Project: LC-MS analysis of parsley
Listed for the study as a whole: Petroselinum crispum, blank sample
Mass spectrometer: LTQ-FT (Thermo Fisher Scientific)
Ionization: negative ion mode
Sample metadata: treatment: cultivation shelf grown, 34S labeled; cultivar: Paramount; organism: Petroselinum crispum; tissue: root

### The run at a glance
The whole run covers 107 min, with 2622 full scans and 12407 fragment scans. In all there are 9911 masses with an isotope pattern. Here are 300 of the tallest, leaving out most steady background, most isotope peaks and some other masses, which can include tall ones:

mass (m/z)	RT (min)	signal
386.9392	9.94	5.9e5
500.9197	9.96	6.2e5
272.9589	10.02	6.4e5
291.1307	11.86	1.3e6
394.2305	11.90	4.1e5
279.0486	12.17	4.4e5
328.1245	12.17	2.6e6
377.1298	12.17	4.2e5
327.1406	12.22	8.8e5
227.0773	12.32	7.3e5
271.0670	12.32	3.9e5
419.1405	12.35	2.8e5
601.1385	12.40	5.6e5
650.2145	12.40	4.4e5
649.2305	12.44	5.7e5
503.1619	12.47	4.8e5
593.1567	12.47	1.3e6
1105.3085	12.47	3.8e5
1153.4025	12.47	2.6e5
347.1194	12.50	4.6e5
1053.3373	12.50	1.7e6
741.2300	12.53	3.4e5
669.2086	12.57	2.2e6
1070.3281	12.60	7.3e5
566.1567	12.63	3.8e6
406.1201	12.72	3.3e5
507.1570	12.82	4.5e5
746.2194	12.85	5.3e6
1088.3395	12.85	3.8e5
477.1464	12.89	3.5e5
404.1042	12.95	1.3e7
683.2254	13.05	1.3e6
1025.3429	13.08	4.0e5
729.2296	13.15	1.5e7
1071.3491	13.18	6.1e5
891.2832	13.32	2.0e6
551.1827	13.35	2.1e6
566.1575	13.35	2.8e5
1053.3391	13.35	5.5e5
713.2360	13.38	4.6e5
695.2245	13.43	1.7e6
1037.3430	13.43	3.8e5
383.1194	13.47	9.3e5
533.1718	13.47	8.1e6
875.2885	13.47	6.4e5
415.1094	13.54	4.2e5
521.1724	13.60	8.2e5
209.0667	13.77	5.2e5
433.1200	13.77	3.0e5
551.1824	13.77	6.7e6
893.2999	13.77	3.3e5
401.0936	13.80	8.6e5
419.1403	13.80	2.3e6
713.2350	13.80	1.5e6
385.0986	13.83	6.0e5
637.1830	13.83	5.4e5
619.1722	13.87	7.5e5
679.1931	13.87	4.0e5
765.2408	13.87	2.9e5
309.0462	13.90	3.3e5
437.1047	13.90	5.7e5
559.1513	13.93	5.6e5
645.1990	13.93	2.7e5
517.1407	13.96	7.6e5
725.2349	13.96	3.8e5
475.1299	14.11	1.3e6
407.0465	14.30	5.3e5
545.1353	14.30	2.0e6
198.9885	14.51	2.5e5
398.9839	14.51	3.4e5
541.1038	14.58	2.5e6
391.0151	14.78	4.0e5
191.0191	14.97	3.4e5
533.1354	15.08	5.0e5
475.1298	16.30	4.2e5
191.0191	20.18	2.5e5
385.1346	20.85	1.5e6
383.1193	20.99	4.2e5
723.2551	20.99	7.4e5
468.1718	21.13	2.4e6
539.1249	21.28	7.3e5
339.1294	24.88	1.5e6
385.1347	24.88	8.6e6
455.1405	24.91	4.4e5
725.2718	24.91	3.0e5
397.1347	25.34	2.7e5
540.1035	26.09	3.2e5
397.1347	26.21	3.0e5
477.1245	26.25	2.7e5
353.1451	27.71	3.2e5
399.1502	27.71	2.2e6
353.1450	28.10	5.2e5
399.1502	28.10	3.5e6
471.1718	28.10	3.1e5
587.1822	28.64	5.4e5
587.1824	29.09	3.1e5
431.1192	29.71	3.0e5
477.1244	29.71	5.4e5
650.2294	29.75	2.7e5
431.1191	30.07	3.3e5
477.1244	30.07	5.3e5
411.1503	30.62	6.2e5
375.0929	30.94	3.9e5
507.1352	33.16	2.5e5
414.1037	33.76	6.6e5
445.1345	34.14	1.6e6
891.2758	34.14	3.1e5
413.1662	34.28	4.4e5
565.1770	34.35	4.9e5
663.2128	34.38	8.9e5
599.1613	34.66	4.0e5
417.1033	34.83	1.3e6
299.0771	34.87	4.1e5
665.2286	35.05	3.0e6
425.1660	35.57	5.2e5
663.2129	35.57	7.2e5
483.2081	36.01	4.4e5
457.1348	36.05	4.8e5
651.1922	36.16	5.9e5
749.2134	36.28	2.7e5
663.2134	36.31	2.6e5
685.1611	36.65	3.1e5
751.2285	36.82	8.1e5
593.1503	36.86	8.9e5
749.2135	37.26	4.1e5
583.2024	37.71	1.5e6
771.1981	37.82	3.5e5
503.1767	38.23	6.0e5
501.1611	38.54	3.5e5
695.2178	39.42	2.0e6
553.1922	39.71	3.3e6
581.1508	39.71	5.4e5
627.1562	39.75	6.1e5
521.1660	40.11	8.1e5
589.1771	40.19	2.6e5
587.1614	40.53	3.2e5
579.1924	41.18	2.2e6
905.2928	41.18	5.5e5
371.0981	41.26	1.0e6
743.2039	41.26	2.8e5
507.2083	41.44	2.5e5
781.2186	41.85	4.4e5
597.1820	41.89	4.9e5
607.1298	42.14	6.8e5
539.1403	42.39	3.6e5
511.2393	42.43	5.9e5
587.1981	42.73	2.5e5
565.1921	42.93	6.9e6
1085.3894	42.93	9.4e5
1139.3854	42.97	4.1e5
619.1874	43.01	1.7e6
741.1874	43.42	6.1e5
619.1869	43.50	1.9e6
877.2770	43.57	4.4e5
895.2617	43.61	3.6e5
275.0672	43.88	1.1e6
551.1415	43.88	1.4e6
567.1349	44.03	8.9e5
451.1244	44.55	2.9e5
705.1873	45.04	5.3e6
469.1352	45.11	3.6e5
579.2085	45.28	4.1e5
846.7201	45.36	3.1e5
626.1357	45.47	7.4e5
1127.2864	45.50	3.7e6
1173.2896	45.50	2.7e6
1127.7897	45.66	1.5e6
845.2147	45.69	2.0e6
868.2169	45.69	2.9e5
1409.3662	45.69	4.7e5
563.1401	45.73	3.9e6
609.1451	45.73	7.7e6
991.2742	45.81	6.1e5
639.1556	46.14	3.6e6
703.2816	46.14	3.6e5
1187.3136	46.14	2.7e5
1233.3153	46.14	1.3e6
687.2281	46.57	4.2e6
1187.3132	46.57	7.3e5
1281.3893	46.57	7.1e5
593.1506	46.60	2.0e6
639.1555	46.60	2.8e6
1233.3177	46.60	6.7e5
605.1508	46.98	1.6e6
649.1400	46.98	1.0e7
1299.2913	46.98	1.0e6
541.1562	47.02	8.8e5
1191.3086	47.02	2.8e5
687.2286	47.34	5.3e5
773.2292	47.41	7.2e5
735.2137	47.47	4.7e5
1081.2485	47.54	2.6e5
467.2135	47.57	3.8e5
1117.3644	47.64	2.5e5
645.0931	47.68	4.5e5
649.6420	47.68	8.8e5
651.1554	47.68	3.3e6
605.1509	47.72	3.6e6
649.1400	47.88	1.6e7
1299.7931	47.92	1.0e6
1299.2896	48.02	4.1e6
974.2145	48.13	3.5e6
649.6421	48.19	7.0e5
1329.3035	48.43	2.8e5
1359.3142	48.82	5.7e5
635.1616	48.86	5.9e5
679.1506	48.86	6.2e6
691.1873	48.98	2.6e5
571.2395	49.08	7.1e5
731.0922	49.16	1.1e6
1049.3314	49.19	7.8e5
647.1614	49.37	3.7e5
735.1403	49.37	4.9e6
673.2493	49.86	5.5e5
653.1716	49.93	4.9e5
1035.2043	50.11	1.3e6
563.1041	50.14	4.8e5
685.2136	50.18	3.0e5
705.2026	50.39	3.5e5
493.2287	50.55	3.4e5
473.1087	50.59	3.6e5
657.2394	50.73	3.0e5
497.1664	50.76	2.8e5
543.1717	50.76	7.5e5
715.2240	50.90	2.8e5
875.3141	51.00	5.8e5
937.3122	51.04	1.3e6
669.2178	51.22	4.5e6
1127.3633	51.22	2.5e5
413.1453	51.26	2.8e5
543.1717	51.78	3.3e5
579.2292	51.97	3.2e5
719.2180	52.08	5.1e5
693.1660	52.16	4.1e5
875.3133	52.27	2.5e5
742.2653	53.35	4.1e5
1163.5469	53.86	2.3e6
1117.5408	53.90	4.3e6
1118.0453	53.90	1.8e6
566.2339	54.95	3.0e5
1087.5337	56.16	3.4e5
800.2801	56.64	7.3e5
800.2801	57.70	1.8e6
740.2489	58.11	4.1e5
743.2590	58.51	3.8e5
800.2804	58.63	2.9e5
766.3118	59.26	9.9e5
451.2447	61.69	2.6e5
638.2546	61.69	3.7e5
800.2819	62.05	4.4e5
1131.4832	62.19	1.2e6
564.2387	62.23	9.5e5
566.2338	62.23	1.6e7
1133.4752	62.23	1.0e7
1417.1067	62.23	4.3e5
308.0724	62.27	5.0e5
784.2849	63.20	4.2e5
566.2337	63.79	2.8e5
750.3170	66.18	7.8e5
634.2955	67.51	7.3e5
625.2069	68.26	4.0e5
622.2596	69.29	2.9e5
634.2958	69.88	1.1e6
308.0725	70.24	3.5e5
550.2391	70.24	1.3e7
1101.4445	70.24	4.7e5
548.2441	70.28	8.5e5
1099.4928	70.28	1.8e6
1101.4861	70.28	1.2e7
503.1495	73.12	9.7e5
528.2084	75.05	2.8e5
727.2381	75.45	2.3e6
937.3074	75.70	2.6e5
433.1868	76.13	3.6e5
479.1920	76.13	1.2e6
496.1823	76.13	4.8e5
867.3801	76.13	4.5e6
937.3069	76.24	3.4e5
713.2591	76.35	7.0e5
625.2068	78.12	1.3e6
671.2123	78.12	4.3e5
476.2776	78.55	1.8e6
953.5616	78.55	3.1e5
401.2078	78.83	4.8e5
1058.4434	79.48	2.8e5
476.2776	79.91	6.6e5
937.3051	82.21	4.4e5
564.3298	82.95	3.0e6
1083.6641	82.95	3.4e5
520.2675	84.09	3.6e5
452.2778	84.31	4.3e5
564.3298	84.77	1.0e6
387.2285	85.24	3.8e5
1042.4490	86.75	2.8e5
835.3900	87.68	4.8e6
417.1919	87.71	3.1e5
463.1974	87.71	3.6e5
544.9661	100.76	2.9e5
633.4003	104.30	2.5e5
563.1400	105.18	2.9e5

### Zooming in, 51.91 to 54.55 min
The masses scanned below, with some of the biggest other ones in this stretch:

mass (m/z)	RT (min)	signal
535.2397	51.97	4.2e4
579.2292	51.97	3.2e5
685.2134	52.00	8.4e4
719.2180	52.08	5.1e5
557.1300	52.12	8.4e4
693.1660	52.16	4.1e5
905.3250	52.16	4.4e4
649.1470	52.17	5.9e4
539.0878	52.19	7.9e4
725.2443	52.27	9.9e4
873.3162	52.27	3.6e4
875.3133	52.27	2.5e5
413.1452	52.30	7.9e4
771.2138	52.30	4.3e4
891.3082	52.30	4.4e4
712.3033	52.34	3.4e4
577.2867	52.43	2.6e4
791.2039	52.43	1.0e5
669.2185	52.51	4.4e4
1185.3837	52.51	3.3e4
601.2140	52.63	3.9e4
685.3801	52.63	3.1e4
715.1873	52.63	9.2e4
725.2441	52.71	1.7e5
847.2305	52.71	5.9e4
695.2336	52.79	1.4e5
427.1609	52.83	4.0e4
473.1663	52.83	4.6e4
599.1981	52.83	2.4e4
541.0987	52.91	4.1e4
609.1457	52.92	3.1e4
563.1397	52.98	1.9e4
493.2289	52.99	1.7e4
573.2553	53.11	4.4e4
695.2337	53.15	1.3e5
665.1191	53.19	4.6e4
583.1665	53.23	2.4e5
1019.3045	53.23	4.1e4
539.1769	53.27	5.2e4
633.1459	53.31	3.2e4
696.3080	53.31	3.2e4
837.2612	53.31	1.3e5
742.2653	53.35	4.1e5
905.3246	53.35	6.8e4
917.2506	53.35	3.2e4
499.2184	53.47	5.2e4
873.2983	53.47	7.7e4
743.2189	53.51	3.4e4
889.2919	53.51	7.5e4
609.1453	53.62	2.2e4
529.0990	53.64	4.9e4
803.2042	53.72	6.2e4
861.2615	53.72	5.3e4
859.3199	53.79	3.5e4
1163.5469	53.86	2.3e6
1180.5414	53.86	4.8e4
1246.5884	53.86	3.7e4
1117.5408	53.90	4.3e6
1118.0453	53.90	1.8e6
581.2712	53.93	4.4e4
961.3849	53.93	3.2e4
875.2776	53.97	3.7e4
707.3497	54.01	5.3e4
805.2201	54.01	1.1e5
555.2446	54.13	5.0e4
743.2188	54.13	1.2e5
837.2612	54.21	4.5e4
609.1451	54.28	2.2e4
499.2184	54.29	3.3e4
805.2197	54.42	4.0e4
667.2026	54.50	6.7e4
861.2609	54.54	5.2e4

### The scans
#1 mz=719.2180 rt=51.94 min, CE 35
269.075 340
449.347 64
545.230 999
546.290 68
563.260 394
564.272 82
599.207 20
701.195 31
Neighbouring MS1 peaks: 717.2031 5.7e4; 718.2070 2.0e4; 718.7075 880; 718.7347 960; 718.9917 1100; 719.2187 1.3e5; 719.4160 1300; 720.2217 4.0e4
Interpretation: Tentative composition C34H39O17-. This scan alone may not settle the call. Some main peaks are unassigned, so the spectrum may be mixed.

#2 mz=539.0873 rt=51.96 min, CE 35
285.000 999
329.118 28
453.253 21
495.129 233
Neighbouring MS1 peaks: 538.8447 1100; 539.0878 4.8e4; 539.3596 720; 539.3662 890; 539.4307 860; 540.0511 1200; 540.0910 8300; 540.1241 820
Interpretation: Ranked ion formulas (unconfirmed): C23H23O13S-, score 0.18. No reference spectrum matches.

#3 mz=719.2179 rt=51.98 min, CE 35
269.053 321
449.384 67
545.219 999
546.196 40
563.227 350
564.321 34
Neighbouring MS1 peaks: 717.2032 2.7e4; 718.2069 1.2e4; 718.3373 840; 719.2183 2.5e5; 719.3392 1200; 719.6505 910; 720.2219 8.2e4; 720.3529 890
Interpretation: Tentative composition C34H39O17-. This scan alone may not settle the call.

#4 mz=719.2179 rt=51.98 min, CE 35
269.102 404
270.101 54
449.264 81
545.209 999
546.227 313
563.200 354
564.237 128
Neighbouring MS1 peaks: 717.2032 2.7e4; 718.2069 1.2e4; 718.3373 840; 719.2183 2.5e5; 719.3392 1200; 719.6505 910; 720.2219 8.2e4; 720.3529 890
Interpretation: Tentative composition C34H39O17-. This scan alone may not settle the call.

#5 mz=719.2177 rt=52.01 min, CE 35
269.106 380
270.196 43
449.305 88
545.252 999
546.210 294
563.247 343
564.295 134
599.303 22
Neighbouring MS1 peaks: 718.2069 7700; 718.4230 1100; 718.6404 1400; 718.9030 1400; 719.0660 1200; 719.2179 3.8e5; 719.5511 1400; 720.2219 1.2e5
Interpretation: Tentative composition C34H39O17-. This scan alone may not settle the call.

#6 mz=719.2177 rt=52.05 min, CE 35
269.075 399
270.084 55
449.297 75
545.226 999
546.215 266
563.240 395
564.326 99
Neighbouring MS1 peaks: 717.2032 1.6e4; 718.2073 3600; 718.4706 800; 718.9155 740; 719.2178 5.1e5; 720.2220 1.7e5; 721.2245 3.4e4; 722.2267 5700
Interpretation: Tentative composition C34H39O17-. This scan alone may not settle the call.

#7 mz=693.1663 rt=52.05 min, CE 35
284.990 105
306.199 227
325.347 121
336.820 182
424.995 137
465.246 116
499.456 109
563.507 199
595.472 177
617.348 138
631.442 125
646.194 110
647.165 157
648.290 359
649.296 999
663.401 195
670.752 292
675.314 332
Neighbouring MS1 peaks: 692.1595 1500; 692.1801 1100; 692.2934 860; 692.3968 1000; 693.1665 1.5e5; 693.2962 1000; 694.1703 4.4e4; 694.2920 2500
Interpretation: Tentative composition C31H33O18-. Some main peaks are unassigned, so the spectrum may be mixed.

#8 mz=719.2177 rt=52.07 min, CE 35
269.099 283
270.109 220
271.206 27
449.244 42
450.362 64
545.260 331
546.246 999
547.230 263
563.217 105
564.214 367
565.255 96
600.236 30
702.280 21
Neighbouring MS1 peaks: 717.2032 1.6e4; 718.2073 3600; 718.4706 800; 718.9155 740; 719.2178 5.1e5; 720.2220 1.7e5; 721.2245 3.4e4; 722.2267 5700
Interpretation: Tentative composition C34H39O17-. This scan alone may not settle the call.

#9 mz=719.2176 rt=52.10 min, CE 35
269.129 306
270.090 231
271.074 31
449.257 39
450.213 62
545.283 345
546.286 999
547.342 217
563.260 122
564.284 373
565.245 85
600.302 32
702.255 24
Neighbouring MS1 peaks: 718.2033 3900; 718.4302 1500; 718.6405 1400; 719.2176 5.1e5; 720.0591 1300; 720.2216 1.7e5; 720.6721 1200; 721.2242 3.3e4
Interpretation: Tentative composition C34H39O17-. This scan alone may not settle the call. Some main peaks are unassigned, so the spectrum may be mixed.

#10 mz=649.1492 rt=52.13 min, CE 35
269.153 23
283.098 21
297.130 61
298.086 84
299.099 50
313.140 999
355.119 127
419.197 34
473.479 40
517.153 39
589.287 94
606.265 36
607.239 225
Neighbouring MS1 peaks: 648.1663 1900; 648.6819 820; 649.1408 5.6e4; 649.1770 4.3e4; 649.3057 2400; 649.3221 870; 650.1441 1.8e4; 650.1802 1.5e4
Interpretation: Ranked ion formulas (unconfirmed): C21H34N2O19P-, score 0.09. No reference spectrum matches.

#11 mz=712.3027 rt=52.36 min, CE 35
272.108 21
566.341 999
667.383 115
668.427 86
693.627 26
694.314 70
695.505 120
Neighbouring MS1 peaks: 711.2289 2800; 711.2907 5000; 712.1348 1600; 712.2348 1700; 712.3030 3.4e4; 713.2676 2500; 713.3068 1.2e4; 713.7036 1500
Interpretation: Ranked ion formulas (unconfirmed): C41H47NO8P-, score 0.16. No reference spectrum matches.

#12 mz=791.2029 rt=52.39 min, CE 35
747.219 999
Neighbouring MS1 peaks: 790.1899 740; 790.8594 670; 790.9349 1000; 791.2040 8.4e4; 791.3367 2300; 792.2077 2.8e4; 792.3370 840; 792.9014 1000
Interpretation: Tentative composition C36H39O20-. This scan alone may not settle the call.

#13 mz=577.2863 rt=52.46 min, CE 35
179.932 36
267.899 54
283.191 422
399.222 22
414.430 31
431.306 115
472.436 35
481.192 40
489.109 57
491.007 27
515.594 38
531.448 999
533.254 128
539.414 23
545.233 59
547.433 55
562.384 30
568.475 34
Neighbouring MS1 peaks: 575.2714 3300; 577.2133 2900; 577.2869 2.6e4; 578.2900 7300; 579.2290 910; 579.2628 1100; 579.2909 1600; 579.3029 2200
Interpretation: Tentative composition C27H45O13-. Some main peaks are unassigned, so the spectrum may be mixed.

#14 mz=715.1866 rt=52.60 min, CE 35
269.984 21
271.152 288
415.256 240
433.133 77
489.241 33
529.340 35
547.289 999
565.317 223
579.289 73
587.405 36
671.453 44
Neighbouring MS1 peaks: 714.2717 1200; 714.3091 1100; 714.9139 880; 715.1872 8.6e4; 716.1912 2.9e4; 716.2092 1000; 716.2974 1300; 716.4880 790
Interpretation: Tentative composition C34H35O17-. This scan alone may not settle the call. Some main peaks are unassigned, so the spectrum may be mixed.

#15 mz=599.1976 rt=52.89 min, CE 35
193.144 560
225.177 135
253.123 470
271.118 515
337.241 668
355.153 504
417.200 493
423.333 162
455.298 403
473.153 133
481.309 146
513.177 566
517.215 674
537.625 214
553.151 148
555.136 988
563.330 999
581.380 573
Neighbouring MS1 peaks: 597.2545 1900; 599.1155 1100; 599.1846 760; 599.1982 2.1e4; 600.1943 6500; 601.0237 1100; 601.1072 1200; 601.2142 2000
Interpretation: Fragments: 555.136 C24H27O15-, 193.144 C9H21O4-. Tentative composition C27H35O15-.

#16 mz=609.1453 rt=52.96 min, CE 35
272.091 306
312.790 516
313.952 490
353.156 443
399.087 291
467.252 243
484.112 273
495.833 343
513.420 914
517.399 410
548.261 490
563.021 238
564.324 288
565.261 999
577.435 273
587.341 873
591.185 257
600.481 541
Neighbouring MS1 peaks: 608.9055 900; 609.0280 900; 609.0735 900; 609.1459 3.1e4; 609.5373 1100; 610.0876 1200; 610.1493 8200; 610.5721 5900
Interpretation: The ion is C27H29O16-. Some main peaks are unassigned, so the spectrum may be mixed.

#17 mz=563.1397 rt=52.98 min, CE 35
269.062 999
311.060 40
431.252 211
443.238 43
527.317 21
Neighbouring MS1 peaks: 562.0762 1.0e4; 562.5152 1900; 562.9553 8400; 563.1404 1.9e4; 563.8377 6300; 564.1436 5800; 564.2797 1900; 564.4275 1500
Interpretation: Tentative composition C26H27O14-. Another ion of the same compound would help confirm this. The spectrum may be mixed.

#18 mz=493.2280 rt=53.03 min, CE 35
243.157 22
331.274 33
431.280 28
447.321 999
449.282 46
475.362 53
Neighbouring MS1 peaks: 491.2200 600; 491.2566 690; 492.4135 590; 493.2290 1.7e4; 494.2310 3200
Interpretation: Tentative composition C22H37O12-. This scan alone may not settle the call. Some main peaks are unassigned, so the spectrum may be mixed.

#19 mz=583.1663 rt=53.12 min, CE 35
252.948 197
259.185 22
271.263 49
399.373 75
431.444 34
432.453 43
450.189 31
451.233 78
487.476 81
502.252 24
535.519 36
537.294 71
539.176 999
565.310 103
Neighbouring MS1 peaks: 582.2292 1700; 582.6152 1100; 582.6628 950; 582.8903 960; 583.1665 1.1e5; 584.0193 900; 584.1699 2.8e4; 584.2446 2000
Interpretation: Neutral losses: CO2 to 539.176. Tentative composition C26H31O15-.

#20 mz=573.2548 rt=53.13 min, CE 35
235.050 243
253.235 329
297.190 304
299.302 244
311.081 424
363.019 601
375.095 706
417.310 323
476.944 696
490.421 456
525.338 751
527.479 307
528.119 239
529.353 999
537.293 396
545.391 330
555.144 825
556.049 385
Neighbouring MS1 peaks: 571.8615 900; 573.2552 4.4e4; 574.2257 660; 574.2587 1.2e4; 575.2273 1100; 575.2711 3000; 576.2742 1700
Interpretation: Tentative composition C27H41O13-. Some main peaks are unassigned, so the spectrum may be mixed.

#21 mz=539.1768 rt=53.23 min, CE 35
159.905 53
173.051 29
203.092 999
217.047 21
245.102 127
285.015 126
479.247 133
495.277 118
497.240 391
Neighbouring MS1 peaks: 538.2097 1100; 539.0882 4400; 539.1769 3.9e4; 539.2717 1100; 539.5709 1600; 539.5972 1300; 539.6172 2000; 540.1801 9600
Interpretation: Appears at about the same time as scan 19, whose fragments include this mass, so it may be a piece broken off in the ion source. From this scan alone: Fragments: 245.102 C11H17O6-, 203.092 C9H15O5-. Tentative composition C25H31O13-.

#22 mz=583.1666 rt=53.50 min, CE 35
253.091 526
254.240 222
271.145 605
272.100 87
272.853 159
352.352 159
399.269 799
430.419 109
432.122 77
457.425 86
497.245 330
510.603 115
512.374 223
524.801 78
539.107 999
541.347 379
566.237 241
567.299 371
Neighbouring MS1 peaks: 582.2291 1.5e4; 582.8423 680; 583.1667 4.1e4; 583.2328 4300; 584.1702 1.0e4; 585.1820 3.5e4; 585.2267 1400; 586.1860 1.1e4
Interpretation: Tentative composition C26H31O15-. Some main peaks are unassigned, so the spectrum may be mixed.

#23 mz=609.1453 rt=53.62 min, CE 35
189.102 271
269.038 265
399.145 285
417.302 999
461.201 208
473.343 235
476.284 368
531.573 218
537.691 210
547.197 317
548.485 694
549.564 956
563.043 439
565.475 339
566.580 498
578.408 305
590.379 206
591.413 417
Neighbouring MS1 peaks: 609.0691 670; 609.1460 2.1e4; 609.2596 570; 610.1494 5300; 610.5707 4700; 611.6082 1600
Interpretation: The ion is C27H29O16-. Some main peaks are unassigned, so the spectrum may be mixed.

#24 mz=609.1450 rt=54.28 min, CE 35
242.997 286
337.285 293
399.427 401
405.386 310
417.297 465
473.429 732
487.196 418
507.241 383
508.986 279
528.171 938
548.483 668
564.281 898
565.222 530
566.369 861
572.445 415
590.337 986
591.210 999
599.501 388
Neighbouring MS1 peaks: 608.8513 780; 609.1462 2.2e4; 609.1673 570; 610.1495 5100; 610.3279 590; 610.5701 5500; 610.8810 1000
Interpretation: Tentative composition C27H29O16-. Some main peaks are unassigned, so the spectrum may be mixed.

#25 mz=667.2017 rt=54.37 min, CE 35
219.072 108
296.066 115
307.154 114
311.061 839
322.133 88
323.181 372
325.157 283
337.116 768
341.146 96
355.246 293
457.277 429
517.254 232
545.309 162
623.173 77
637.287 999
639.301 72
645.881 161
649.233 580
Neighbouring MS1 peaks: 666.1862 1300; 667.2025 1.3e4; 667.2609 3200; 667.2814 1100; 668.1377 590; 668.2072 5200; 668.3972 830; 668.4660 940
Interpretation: Tentative composition C34H35O14-. This scan alone may not settle the call.

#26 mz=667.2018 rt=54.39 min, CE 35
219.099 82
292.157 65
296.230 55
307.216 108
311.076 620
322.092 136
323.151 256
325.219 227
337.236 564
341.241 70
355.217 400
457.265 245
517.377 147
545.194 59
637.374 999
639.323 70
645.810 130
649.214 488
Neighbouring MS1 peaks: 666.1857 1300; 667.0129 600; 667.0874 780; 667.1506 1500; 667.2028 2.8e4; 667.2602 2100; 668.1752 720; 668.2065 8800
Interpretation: Tentative composition C34H35O14-. This scan alone may not settle the call. Some main peaks are unassigned, so the spectrum may be mixed.

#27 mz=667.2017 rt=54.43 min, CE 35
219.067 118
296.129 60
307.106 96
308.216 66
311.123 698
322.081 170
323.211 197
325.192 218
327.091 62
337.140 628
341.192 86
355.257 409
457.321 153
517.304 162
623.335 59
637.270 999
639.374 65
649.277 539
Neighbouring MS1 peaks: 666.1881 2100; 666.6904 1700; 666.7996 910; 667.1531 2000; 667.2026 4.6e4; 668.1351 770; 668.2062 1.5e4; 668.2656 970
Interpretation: Tentative composition C34H35O14-. This scan alone may not settle the call. Some main peaks are unassigned, so the spectrum may be mixed.

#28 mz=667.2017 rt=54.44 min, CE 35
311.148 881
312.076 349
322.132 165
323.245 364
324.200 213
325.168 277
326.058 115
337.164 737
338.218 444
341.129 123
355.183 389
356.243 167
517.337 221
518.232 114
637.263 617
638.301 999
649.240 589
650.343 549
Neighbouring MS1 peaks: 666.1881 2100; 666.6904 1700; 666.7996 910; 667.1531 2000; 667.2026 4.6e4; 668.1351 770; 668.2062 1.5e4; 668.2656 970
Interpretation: Tentative composition C34H35O14-. This scan alone may not settle the call. Some main peaks are unassigned, so the spectrum may be mixed.

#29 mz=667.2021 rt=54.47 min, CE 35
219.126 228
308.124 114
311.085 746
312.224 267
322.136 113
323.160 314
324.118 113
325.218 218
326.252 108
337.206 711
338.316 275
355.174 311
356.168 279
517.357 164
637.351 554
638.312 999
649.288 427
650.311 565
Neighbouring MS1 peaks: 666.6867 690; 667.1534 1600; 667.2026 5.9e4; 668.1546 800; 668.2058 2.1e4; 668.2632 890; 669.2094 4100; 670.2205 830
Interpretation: Tentative composition C34H35O14-. This scan alone may not settle the call. Some main peaks are unassigned, so the spectrum may be mixed.

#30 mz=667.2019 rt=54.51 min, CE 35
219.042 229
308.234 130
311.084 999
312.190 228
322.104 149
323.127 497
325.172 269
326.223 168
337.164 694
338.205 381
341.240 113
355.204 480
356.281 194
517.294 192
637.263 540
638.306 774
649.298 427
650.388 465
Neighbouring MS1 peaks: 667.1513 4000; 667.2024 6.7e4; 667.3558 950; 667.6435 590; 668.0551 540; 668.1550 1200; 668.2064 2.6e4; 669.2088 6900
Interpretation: Tentative composition C34H35O14-. This scan alone may not settle the call.

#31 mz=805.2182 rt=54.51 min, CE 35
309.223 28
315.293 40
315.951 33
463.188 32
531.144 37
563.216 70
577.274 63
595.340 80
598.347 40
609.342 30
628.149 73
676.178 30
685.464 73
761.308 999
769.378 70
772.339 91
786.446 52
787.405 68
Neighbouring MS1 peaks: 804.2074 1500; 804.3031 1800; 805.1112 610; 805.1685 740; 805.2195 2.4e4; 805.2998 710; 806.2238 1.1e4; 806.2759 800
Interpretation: Tentative composition C37H41O20-. This scan alone may not settle the call. Some main peaks are unassigned, so the spectrum may be mixed.

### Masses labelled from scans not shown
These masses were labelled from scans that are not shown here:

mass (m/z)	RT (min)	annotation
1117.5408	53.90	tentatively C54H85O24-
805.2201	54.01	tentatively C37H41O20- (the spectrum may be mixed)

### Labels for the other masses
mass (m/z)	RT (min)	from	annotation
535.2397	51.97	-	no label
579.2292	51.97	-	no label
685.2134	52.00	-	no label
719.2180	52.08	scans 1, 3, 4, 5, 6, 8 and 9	tentatively C34H39O17- (the spectrum may be mixed)
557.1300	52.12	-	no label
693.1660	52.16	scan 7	tentatively C31H33O18- (the spectrum may be mixed)
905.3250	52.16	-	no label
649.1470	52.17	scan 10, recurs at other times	no label (perhaps background, or a peak's tail)
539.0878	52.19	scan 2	no label
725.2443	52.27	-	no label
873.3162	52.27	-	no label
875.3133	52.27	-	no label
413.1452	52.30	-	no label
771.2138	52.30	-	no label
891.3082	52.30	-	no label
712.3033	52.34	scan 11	no label
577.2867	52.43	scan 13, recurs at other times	tentatively C27H45O13- (the spectrum may be mixed) (perhaps background, or a peak's tail)
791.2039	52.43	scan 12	tentatively C36H39O20-
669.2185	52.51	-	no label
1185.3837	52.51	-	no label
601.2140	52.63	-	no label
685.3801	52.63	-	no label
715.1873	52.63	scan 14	tentatively C34H35O17- (the spectrum may be mixed)
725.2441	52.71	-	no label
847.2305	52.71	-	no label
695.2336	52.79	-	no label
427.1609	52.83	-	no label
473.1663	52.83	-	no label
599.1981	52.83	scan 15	tentatively C27H35O15-
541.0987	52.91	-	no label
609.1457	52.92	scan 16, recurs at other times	probably C27H29O16- (the spectrum may be mixed) (perhaps background, or a peak's tail)
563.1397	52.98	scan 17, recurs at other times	tentatively C26H27O14- (the spectrum may be mixed) (perhaps background, or a peak's tail)
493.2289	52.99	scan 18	tentatively C22H37O12- (the spectrum may be mixed)
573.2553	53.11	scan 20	tentatively C27H41O13- (the spectrum may be mixed)
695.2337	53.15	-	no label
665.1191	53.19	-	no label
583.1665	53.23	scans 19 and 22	tentatively C26H31O15-
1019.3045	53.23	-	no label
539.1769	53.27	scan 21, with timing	C25H31O13-, probably an in-source fragment of the molecule that gives 583.1665 (tentatively C26H31O15-)
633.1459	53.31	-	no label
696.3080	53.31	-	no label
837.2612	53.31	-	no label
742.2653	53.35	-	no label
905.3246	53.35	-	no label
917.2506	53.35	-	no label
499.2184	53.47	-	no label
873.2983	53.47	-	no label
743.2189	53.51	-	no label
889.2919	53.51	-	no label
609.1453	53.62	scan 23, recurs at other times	probably C27H29O16- (the spectrum may be mixed) (perhaps background, or a peak's tail)
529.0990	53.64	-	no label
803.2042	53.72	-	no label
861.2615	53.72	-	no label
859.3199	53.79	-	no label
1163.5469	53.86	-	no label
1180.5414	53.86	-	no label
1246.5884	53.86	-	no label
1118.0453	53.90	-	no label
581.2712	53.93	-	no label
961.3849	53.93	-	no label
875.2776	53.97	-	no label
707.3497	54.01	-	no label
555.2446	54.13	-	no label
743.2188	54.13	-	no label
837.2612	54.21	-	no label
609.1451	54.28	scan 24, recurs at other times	tentatively C27H29O16- (the spectrum may be mixed) (perhaps background, or a peak's tail)
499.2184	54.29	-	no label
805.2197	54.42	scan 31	tentatively C37H41O20- (the spectrum may be mixed)
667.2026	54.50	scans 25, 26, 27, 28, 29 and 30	tentatively C34H35O14-
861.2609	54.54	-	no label